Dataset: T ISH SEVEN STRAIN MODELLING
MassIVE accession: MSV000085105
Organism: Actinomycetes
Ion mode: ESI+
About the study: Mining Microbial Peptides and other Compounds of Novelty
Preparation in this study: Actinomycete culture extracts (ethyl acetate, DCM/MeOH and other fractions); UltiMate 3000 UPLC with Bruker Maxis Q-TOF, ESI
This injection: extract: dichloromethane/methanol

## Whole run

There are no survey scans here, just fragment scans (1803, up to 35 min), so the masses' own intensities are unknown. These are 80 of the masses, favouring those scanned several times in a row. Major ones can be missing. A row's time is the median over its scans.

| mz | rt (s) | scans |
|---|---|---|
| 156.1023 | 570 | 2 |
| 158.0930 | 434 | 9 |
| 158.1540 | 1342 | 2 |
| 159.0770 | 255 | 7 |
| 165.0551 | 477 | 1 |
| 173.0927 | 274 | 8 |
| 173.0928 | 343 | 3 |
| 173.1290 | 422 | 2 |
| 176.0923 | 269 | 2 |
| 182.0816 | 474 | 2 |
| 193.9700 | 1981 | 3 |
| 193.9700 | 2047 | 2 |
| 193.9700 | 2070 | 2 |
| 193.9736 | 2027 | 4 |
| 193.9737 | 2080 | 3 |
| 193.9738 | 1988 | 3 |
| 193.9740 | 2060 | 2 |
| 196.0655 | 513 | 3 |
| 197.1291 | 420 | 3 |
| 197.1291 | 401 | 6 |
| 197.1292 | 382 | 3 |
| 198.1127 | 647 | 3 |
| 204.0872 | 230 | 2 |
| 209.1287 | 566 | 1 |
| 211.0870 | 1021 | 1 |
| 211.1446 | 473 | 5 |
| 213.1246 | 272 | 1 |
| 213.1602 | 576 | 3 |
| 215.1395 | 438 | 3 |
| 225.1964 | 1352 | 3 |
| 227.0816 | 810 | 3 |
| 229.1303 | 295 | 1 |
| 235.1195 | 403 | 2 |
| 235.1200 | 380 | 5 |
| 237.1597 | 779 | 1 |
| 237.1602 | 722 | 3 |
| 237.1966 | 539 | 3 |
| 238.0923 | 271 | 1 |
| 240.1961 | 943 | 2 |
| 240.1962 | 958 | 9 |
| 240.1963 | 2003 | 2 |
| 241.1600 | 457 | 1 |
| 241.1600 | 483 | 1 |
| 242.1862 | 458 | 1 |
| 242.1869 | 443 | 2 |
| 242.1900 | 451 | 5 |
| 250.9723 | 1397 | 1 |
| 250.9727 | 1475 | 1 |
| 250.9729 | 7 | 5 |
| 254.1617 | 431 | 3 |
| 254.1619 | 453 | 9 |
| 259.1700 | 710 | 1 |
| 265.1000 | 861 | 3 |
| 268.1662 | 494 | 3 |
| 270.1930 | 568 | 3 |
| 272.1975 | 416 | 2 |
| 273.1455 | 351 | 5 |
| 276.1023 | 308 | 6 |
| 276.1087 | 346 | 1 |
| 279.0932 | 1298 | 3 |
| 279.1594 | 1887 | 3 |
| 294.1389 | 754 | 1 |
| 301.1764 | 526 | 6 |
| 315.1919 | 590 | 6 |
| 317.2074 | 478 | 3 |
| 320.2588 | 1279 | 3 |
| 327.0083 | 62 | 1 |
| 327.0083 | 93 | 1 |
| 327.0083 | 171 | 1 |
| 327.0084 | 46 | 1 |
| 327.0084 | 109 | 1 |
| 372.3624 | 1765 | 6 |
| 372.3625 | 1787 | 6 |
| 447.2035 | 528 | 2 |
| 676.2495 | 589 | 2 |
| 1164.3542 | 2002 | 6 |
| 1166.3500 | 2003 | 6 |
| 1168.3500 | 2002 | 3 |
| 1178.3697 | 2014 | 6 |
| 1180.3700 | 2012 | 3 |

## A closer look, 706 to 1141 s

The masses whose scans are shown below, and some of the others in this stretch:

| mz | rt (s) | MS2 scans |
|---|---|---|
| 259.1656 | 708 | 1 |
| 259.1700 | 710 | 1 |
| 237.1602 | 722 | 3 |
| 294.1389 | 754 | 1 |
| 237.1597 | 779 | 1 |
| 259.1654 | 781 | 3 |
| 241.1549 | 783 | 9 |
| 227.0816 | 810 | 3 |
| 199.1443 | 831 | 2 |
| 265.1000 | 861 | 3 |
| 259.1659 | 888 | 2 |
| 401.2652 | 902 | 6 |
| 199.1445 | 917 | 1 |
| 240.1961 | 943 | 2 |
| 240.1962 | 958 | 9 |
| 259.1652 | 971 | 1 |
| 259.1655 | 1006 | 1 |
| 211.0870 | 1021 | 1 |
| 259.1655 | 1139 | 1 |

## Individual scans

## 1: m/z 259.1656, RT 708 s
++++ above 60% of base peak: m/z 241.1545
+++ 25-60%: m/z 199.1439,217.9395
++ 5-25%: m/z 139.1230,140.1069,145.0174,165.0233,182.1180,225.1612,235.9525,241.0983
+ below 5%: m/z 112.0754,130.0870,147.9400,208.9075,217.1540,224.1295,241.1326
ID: Ion C12H23N2O4+, likely [M+H]+ of C12H22N2O4; structure open. Confidence 0.82.
Peak assignments: 130.0870: C6H12NO2+ | 139.1230: C8H15N2+ | 199.1439: C10H19N2O2+ loss of C2H4O2 | 217.1540: C10H21N2O3+ loss of C2H2O | 241.1545: C12H21N2O3+ loss of H2O

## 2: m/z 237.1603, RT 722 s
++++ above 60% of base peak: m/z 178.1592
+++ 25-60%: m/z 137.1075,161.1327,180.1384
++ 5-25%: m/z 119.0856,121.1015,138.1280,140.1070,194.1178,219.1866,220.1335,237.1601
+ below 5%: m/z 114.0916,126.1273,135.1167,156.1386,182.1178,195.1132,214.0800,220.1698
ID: Best ion formula, uncertain: C13H21N2O2+. Confidence 0.81.
Peak assignments: 119.0856: C9H11+ | 121.1015: C9H13+ | 137.1075: C8H13N2+ | 138.1280: C9H16N+ loss of C4H5NO2 | 156.1386: C9H18NO+ loss of C4H3NO | 161.1327: C12H17+ loss of CH4N2O2 | 178.1592: C12H20N+ loss of CHNO2 | 180.1384: C11H18NO+ loss of C2H3NO | 194.1178: C11H16NO2+ loss of C2H5N | 220.1335: C13H18NO2+ loss of NH3 | 237.1601: precursor

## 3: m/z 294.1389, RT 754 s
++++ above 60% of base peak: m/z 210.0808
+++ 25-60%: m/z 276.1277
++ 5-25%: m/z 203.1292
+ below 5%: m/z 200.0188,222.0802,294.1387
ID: Ion C13H20N5OS+, likely [M+H]+ of C13H19N5OS; structure open. Confidence 0.75.
Peak assignments: 203.1292: C11H15N4+ loss of C2H5NOS | 210.0808: C8H12N5S+ loss of C5H8O | 276.1277: C13H18N5S+ loss of H2O | 294.1387: precursor

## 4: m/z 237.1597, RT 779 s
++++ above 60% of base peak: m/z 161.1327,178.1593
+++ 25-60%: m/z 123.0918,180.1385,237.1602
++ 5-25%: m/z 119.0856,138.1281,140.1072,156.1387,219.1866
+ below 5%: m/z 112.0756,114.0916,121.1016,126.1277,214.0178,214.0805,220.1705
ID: Best ion formula, uncertain: C13H21N2O2+. Confidence 0.81.
Peak assignments: 119.0856: C9H11+ | 121.1016: C9H13+ | 123.0918: C7H11N2+ | 138.1281: C9H16N+ loss of C4H5NO2 | 156.1387: C9H18NO+ loss of C4H3NO | 161.1327: C12H17+ loss of CH4N2O2 | 178.1593: C12H20N+ loss of CHNO2 | 180.1385: C11H18NO+ loss of C2H3NO | 237.1602: precursor

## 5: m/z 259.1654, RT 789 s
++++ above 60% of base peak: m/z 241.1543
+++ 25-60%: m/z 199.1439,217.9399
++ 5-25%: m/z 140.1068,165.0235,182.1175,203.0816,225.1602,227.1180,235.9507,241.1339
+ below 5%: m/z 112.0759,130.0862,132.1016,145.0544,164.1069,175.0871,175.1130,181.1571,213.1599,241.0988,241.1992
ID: Ion C12H23N2O4+, likely [M+H]+ of C12H22N2O4; structure open. Confidence 0.81.
Peak assignments: 132.1016: C6H14NO2+ | 199.1439: C10H19N2O2+ loss of C2H4O2 | 213.1599: C11H21N2O2+ loss of CH2O2 | 241.1543: C12H21N2O3+ loss of H2O

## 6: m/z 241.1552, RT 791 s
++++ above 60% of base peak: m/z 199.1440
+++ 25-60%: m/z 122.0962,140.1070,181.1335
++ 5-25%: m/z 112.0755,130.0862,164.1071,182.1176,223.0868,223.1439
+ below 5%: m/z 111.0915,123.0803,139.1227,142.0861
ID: Ion C12H21N2O3+, likely [M+H]+ of C12H20N2O3; structure open. Confidence 0.84.
Peak assignments: 112.0755: C6H10NO+ | 122.0962: C8H12N+ | 123.0803: C8H11O+ | 130.0862: C6H12NO2+ | 139.1227: C8H15N2+ | 142.0861: C7H12NO2+ loss of C5H9NO | 164.1071: C10H14NO+ loss of C2H7NO2 | 181.1335: C10H17N2O+ loss of C2H4O2 | 199.1440: C10H19N2O2+ loss of C2H2O | 223.1439: C12H19N2O2+ loss of H2O

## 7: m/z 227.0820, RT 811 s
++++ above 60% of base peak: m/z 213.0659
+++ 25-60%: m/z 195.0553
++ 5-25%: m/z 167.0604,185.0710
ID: Ion C13H11N2O2+, likely [M+H]+ of C13H10N2O2; structure open. Confidence 1.00.
Peak assignments: 167.0604: C11H7N2+ loss of C2H4O2 | 185.0710: C11H9N2O+ loss of C2H2O | 195.0553: C12H7N2O+ loss of CH4O | 213.0659: C12H9N2O2+ loss of CH2

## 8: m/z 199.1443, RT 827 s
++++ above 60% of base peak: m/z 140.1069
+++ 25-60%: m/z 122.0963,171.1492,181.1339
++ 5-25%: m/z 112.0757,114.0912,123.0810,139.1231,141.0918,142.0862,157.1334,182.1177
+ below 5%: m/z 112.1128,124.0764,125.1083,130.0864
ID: The ion is C10H19N2O2+. Confidence 0.97.
Peak assignments: 112.0757: C6H10NO+ loss of C4H9NO | 112.1128: C7H14N+ loss of C3H5NO2 | 114.0912: C6H12NO+ loss of C4H7NO | 122.0963: C8H12N+ loss of C2H7NO2 | 123.0810: C8H11O+ loss of C2H8N2O | 124.0764: C7H10NO+ loss of C3H9NO | 139.1231: C8H15N2+ loss of C2H4O2 | 141.0918: C8H13O2+ loss of C2H6N2 | 142.0862: C7H12NO2+ loss of C3H7N | 157.1334: C8H17N2O+ loss of C2H2O | 171.1492: C9H19N2O+ loss of CO | 181.1339: C10H17N2O+ loss of H2O

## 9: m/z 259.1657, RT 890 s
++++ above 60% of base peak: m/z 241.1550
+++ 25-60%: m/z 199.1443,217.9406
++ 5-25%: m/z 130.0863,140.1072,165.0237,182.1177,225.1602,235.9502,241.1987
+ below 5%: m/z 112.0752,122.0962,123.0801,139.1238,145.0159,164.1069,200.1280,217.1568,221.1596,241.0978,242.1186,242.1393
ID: Ion C12H23N2O4+, likely [M+H]+ of C12H22N2O4; structure open. Confidence 0.83.
Peak assignments: 130.0863: C6H12NO2+ | 139.1238: C8H15N2+ | 199.1443: C10H19N2O2+ loss of C2H4O2 | 241.1550: C12H21N2O3+ loss of H2O

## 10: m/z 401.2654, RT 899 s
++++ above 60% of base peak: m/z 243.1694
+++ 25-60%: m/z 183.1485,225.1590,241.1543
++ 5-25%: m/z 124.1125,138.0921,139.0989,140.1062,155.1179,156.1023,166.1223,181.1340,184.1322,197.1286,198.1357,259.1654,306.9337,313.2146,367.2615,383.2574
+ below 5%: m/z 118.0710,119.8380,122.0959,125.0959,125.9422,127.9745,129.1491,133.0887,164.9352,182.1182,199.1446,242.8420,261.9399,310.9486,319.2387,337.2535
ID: Ion C20H37N2O6+, likely [M+H]+ of C20H36N2O6; structure open. Confidence 0.74.
Peak assignments: 124.1125: C8H14N+ | 138.0921: C8H12NO+ | 155.1179: C8H15N2O+ | 156.1023: C8H14NO2+ | 166.1223: C10H16NO+ | 181.1340: C10H17N2O+ | 183.1485: C10H19N2O+ | 184.1322: C10H18NO2+ | 197.1286: C10H17N2O2+ | 199.1446: C10H19N2O2+ | 225.1590: C12H21N2O2+ | 241.1543: C12H21N2O3+ | 243.1694: C12H23N2O3+ | 259.1654: C12H23N2O4+

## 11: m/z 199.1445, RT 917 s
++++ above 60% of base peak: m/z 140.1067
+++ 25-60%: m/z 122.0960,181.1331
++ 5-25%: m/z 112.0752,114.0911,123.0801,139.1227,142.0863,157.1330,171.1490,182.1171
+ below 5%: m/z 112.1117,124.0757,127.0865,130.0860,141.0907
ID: The ion is C10H19N2O2+. Confidence 0.97.
Peak assignments: 112.0752: C6H10NO+ loss of C4H9NO | 114.0911: C6H12NO+ loss of C4H7NO | 122.0960: C8H12N+ loss of C2H7NO2 | 123.0801: C8H11O+ loss of C2H8N2O | 139.1227: C8H15N2+ loss of C2H4O2 | 141.0907: C8H13O2+ loss of C2H6N2 | 142.0863: C7H12NO2+ loss of C3H7N | 157.1330: C8H17N2O+ loss of C2H2O | 171.1490: C9H19N2O+ loss of CO | 181.1331: C10H17N2O+ loss of H2O

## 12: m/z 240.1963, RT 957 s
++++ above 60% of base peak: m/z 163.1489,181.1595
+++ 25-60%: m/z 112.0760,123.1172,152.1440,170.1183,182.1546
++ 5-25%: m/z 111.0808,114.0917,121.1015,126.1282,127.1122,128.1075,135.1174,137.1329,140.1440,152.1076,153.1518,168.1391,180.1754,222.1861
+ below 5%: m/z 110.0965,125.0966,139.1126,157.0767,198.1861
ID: The ion is C14H26NO2+. Confidence 0.95.
Peak assignments: 111.0808: C7H11O+ | 112.0760: C6H10NO+ | 114.0917: C6H12NO+ | 121.1015: C9H13+ | 123.1172: C9H15+ | 125.0966: C8H13O+ | 126.1282: C8H16N+ | 127.1122: C8H15O+ | 128.1075: C7H14NO+ | 135.1174: C10H15+ | 137.1329: C10H17+ | 140.1440: C9H18N+ | 152.1076: C9H14NO+ loss of C5H12O | 152.1440: C10H18N+ loss of C4H8O2 | 163.1489: C12H19+ loss of C2H7NO2 | 168.1391: C10H18NO+ loss of C4H8O | 170.1183: C9H16NO2+ loss of C5H10 | 180.1754: C12H22N+ loss of C2H4O2 | 181.1595: C12H21O+ loss of C2H5NO | 182.1546: C11H20NO+ loss of C3H6O | 222.1861: C14H24NO+ loss of H2O

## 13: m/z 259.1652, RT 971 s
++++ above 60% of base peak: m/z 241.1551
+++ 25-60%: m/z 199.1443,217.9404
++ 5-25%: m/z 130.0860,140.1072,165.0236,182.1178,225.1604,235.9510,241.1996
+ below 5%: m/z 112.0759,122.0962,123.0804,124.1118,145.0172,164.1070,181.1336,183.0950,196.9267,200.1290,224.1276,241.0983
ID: Ion C12H23N2O4+, likely [M+H]+ of C12H22N2O4; structure open. Confidence 0.83.
Peak assignments: 130.0860: C6H12NO2+ | 199.1443: C10H19N2O2+ loss of C2H4O2 | 241.1551: C12H21N2O3+ loss of H2O

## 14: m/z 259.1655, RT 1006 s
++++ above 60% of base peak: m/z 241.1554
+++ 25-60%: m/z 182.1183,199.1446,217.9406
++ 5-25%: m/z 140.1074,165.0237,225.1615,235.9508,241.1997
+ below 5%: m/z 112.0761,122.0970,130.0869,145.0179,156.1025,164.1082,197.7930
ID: Ion C12H23N2O4+, likely [M+H]+ of C12H22N2O4; structure open. Confidence 0.83.
Peak assignments: 122.0970: C8H12N+ | 130.0869: C6H12NO2+ | 199.1446: C10H19N2O2+ loss of C2H4O2 | 241.1554: C12H21N2O3+ loss of H2O

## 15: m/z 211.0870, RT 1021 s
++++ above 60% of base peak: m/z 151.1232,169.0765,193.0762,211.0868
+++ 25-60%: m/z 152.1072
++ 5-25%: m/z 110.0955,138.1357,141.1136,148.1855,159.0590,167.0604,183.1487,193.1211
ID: Ion C13H11N2O+, likely [M+H]+ of C13H10N2O; structure open.

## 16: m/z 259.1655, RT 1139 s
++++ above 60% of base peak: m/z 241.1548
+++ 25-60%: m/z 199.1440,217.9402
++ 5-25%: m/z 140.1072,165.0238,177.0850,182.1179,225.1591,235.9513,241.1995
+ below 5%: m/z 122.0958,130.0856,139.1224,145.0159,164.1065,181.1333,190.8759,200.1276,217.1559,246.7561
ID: Ion C12H23N2O4+, likely [M+H]+ of C12H22N2O4; structure open. Confidence 0.83.
Peak assignments: 130.0856: C6H12NO2+ | 139.1224: C8H15N2+ | 181.1333: C10H17N2O+ loss of C2H6O3 | 199.1440: C10H19N2O2+ loss of C2H4O2 | 241.1548: C12H21N2O3+ loss of H2O

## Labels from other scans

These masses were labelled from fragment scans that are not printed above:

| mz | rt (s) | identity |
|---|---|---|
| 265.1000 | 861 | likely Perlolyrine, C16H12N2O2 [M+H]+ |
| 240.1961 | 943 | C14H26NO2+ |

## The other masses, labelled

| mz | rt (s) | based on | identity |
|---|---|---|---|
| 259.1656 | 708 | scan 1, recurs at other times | probably C12H22N2O4 [M+H]+ (perhaps background, or a peak's tail) |
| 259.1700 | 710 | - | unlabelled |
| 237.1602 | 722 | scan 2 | tentatively C13H21N2O2+ |
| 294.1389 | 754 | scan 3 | probably C13H19N5OS [M+H]+ |
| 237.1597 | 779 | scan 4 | tentatively C13H21N2O2+ |
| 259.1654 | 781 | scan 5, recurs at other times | probably C12H22N2O4 [M+H]+ (perhaps background, or a peak's tail) |
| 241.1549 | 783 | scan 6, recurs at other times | probably C12H20N2O3 [M+H]+ (perhaps background, or a peak's tail) |
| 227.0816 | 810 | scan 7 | probably C13H10N2O2 [M+H]+ |
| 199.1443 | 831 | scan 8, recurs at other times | C10H19N2O2+ (perhaps background, or a peak's tail) |
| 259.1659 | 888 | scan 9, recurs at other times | probably C12H22N2O4 [M+H]+ (perhaps background, or a peak's tail) |
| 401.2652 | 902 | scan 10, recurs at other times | probably C20H36N2O6 [M+H]+ (perhaps background, or a peak's tail) |
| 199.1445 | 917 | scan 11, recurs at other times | C10H19N2O2+ (perhaps background, or a peak's tail) |
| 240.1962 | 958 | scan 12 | C14H26NO2+ |
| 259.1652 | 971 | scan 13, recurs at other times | probably C12H22N2O4 [M+H]+ (perhaps background, or a peak's tail) |
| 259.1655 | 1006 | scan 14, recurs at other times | probably C12H22N2O4 [M+H]+ (perhaps background, or a peak's tail) |
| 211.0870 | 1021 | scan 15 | probably C13H10N2O [M+H]+ |
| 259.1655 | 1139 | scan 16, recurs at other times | probably C12H22N2O4 [M+H]+ (perhaps background, or a peak's tail) |